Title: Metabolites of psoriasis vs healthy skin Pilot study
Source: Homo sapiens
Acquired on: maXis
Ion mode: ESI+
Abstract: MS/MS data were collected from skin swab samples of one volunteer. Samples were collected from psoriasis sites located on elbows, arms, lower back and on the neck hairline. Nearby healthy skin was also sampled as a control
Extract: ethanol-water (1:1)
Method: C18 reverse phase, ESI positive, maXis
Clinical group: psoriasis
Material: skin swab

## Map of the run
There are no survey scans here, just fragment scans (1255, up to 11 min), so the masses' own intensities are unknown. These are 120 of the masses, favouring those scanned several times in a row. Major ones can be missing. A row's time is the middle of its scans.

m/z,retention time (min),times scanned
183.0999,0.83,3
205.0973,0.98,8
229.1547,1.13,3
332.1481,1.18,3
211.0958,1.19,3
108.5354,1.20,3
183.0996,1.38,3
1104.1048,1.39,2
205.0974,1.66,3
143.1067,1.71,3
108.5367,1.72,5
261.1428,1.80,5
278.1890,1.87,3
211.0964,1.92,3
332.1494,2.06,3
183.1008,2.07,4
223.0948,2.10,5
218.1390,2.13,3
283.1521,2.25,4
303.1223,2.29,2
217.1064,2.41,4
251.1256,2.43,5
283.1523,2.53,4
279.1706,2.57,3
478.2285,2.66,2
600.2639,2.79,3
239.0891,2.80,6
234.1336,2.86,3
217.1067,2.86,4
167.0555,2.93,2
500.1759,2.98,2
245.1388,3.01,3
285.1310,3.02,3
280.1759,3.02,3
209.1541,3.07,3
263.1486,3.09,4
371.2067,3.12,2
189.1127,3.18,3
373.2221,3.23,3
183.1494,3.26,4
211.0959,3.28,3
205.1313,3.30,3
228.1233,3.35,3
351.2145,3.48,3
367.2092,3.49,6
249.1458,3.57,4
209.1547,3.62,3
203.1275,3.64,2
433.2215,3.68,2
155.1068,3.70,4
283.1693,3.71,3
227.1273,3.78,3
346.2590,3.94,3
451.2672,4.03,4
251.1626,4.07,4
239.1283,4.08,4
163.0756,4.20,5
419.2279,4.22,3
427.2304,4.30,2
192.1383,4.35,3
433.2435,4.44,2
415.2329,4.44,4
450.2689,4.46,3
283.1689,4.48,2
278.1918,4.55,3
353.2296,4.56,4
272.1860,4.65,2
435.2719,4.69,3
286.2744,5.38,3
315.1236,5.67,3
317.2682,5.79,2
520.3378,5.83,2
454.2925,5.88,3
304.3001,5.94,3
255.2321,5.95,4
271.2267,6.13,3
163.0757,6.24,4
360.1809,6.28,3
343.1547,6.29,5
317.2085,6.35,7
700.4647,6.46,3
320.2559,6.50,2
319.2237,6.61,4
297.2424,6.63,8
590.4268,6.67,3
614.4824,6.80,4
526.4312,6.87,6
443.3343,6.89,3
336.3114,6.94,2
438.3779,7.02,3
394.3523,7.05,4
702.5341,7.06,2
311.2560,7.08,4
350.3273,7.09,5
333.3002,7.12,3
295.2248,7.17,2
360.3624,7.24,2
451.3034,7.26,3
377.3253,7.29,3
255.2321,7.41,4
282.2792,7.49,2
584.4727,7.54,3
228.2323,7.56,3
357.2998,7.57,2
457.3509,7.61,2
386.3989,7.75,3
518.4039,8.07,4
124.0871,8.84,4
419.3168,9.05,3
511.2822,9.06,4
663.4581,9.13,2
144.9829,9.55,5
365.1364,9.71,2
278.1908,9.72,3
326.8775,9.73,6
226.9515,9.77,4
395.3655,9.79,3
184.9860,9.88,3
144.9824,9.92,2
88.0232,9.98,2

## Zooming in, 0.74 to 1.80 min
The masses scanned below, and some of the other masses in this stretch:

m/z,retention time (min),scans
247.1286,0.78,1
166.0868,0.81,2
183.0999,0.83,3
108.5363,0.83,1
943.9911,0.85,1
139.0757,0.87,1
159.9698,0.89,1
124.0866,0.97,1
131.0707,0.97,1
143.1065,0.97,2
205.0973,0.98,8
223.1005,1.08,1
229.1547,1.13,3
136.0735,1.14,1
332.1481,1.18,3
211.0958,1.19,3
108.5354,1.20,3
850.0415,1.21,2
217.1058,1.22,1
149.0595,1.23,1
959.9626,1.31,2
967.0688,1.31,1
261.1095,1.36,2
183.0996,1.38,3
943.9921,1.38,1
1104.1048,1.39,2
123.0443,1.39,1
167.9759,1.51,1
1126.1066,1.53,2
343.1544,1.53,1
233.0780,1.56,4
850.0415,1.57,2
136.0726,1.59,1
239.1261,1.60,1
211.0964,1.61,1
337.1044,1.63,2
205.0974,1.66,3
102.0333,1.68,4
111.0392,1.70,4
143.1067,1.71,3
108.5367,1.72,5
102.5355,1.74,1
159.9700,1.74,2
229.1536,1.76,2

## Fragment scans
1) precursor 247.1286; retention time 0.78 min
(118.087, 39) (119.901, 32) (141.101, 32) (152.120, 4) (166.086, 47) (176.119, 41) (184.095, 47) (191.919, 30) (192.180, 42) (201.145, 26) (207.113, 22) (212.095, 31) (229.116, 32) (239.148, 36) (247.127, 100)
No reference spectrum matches. No formula scored well. Neutral losses: H2O to 229.116. Low-mass fragments fit 118.087 C5H12NO2+.

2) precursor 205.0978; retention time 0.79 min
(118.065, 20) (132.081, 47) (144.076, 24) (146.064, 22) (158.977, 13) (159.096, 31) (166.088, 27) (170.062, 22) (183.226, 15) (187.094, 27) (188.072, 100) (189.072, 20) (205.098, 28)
Ion C11H13N2O2+, likely [M+H]+ of C11H12N2O2; structure open.

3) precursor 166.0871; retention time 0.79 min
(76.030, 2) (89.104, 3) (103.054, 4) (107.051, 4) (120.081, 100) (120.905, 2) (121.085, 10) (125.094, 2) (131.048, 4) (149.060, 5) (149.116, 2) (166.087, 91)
Ion C9H12NO2+, likely [M+H]+ of C9H11NO2; structure open. A better scan would help confirm this.
Possible structures (probability):
  Phenylalanine, NC(Cc1ccccc1)C(=O)O as [M+H]+, p=13%
  Cinnamic acid, O=C(O)C=Cc1ccccc1 as [M+NH4]+, p=3%
  other, p=84%
Peaks:
  166.087 C9H12NO2+ precursor
  149.060 C9H9O2+
  120.081 C8H10N+

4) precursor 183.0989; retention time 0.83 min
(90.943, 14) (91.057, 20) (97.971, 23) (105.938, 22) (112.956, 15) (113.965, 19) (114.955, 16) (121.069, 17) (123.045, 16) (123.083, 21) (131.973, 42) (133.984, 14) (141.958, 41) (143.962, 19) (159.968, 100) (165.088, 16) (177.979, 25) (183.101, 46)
Likely inorganic or metal-containing ion. A better scan would help confirm this.

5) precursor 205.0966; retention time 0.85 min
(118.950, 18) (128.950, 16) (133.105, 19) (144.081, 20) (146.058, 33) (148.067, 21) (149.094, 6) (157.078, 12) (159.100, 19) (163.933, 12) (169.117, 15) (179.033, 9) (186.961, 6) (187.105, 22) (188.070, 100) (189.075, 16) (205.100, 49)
The ion is C11H13N2O2+. A better scan would help confirm this.

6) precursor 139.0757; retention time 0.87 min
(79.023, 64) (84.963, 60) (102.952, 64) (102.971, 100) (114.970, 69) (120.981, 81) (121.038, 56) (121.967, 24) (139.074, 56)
Ion formula probably C8H11O2+.

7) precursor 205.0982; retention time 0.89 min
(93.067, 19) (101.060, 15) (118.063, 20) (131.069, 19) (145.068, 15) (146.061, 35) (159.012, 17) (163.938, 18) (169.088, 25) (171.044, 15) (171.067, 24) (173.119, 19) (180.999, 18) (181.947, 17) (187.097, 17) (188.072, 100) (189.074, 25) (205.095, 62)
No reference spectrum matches. No formula scored well. Neutral losses: NH3 to 188.072. Low-mass fragments fit 101.060 C5H9O2+.

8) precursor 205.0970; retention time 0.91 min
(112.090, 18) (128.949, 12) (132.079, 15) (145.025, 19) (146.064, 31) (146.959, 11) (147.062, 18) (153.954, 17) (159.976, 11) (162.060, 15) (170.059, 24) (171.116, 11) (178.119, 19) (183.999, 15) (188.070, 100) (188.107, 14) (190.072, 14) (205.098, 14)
Ion C11H13N2O2+, likely [M+H]+ of C11H12N2O2; structure open. Much of the strong signal is not assigned to this ion.

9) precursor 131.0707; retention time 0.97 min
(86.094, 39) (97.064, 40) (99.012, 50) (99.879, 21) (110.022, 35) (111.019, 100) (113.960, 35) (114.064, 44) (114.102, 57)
Ion formula probably C6H11O3+. Much of the strong signal is not assigned to this ion.

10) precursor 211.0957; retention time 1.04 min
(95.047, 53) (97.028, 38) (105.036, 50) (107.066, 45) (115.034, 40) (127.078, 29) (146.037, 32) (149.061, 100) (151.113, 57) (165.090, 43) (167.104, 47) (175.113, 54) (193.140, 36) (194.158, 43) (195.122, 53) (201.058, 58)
Ion formula probably C11H15O4+. A better scan would help confirm this. Much of the strong signal is not assigned to this ion.

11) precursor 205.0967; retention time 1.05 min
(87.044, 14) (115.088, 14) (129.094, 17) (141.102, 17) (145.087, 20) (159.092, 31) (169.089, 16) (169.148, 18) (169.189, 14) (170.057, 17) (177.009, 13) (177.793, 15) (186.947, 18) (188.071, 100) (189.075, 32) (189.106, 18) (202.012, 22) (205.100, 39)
Ion formula probably C11H13N2O2+.

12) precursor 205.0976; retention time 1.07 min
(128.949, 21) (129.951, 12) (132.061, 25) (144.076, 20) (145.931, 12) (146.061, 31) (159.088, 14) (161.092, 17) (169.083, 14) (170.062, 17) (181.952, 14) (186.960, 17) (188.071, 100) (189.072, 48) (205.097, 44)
The ion is C11H13N2O2+. A better scan would help confirm this.

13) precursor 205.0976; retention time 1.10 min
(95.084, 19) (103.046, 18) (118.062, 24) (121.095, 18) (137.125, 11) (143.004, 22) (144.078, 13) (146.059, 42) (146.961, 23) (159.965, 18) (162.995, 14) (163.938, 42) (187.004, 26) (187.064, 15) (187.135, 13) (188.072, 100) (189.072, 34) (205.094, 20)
Ion C11H13N2O2+, likely [M+H]+ of C11H12N2O2; structure open. Much of the strong signal is not assigned to this ion.

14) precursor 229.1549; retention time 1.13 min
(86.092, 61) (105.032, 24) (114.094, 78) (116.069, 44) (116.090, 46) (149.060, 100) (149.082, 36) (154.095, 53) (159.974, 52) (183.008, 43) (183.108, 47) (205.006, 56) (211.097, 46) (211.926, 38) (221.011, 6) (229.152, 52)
Ion formula probably C11H21N2O3+. The call may need more than this one scan. Much of the strong signal is not assigned to this ion.

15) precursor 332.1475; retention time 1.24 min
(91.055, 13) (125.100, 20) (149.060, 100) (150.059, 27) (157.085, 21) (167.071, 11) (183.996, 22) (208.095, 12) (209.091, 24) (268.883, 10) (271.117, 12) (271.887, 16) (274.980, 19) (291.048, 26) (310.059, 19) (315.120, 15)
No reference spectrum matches. No formula scored well. Neutral losses: NH3 to 315.120. Low-mass fragments fit 167.071 C9H11O3+, 91.055 C7H7+.

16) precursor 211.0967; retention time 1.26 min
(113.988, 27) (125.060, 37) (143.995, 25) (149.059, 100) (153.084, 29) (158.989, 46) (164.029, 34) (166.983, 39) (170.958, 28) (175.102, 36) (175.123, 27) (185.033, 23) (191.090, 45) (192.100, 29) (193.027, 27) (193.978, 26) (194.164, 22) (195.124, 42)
Ion formula probably C11H15O4+. Much of the strong signal is not assigned to this ion.

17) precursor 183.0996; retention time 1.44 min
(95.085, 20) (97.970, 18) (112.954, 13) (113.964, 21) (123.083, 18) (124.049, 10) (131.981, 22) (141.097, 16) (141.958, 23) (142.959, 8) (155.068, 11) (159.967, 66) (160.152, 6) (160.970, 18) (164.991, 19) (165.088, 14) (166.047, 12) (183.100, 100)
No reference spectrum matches. No formula scored well. Neutral losses: H2O to 165.088, C2H4 to 155.068.

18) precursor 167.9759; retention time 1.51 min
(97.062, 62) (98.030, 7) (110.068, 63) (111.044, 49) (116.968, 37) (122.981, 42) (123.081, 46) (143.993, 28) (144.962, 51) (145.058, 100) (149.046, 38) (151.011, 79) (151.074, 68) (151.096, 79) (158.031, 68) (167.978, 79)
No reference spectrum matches. No formula scored well.

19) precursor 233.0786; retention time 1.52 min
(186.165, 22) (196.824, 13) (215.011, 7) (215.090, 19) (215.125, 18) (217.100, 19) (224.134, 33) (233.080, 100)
Ion formula probably C11H14NaO4+. This ion alone may not settle the call. Much of the strong signal is not assigned to this ion.

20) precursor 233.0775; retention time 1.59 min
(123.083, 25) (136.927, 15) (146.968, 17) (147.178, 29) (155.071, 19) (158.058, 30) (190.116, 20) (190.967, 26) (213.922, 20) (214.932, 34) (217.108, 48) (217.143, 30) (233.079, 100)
Ion formula probably C11H14NaO4+. This ion alone may not settle the call.

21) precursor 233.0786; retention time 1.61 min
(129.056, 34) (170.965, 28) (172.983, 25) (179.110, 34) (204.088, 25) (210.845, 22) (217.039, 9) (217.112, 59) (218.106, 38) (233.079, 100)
Ion formula probably C11H14NaO4+. This ion alone may not settle the call. Much of the strong signal is not assigned to this ion.

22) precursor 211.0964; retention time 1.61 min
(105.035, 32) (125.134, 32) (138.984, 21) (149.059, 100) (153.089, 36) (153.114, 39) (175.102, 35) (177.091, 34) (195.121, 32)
[M+H]+ of C11H14O4; best candidate, uncertain: 2-(2-Hydroxyethoxy)ethyl benzoate, O=C(OCCOCCO)c1ccccc1. Much of the strong signal is not assigned to this ion.

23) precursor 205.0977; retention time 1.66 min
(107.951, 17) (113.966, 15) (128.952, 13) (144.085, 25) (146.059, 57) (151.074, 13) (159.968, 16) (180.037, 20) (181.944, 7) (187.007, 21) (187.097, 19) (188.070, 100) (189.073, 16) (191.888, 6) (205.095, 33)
Ion C11H13N2O2+, likely [M+H]+ of C11H12N2O2; structure open.

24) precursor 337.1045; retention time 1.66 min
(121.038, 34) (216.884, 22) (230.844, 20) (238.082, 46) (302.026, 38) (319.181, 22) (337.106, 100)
Ion formula probably C18H18NaO5+. This ion alone may not settle the call.

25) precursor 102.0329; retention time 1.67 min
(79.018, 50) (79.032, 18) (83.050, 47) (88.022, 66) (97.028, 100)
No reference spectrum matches. No formula scored well.

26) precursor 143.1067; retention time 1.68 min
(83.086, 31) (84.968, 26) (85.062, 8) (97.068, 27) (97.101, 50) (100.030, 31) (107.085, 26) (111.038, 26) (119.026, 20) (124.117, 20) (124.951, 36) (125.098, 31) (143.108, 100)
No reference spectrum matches. No formula scored well. Neutral losses: 2 H2O to 107.085, CH2O2 to 97.101, C2H4O2 to 83.086. Low-mass fragments fit 97.101 C7H13+, 83.086 C6H11+.

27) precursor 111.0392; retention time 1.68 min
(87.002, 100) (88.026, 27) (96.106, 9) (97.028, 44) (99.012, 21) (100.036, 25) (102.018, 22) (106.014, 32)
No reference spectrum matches. No formula scored well.

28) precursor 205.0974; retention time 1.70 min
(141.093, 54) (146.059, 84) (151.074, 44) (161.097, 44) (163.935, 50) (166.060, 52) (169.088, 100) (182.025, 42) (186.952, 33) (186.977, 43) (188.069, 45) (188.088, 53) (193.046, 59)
Ion C11H13N2O2+, likely [M+H]+ of C11H12N2O2; structure open. Much of the strong signal is not assigned to this ion.

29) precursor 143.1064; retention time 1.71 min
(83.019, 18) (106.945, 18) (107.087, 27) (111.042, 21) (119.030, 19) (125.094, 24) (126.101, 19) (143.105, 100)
Ion C8H15O2+, likely [M+H]+ of C8H14O2; structure open.

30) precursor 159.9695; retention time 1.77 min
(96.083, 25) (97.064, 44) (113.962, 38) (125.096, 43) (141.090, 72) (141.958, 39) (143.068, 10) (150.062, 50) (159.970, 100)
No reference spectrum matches. No formula scored well. Neutral losses: H2O to 141.958.

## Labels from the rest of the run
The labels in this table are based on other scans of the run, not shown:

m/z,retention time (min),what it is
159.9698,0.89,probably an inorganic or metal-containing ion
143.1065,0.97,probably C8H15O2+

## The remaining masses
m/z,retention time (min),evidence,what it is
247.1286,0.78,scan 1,no label
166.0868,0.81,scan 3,probably C9H11NO2 [M+H]+
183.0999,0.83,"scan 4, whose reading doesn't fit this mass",no label
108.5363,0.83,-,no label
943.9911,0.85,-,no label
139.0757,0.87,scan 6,tentatively C8H11O2+
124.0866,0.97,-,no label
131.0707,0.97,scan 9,tentatively C6H11O3+ (the spectrum may be mixed)
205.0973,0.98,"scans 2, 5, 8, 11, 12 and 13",probably C11H12N2O2 [M+H]+
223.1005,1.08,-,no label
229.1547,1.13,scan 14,tentatively C11H21N2O3+ (the spectrum may be mixed)
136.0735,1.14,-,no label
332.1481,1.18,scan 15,no label
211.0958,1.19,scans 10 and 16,tentatively C11H15O4+ (the spectrum may be mixed)
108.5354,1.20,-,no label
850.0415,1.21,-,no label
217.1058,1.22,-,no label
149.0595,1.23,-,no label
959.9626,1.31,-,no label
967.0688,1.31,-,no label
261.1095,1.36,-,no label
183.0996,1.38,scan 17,no label
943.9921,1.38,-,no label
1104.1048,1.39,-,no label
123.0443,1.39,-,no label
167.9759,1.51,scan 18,no label
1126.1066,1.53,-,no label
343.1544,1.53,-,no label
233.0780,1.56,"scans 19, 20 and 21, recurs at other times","tentatively C11H14NaO4+ (the spectrum may be mixed) (perhaps background, or a peak's tail)"
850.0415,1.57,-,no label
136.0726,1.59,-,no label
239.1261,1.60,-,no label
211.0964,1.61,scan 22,"tentatively 2-(2-Hydroxyethoxy)ethyl benzoate, C11H14O4 [M+H]+ (the spectrum may be mixed), usually a lab contaminant"
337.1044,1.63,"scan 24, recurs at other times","tentatively C18H18NaO5+ (perhaps background, or a peak's tail)"
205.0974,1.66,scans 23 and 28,probably C11H12N2O2 [M+H]+
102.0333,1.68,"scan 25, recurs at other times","no label (perhaps background, or a peak's tail)"
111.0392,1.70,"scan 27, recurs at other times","no label (perhaps background, or a peak's tail)"
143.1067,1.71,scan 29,probably C8H14O2 [M+H]+
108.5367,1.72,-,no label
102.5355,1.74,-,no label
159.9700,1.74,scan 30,no label
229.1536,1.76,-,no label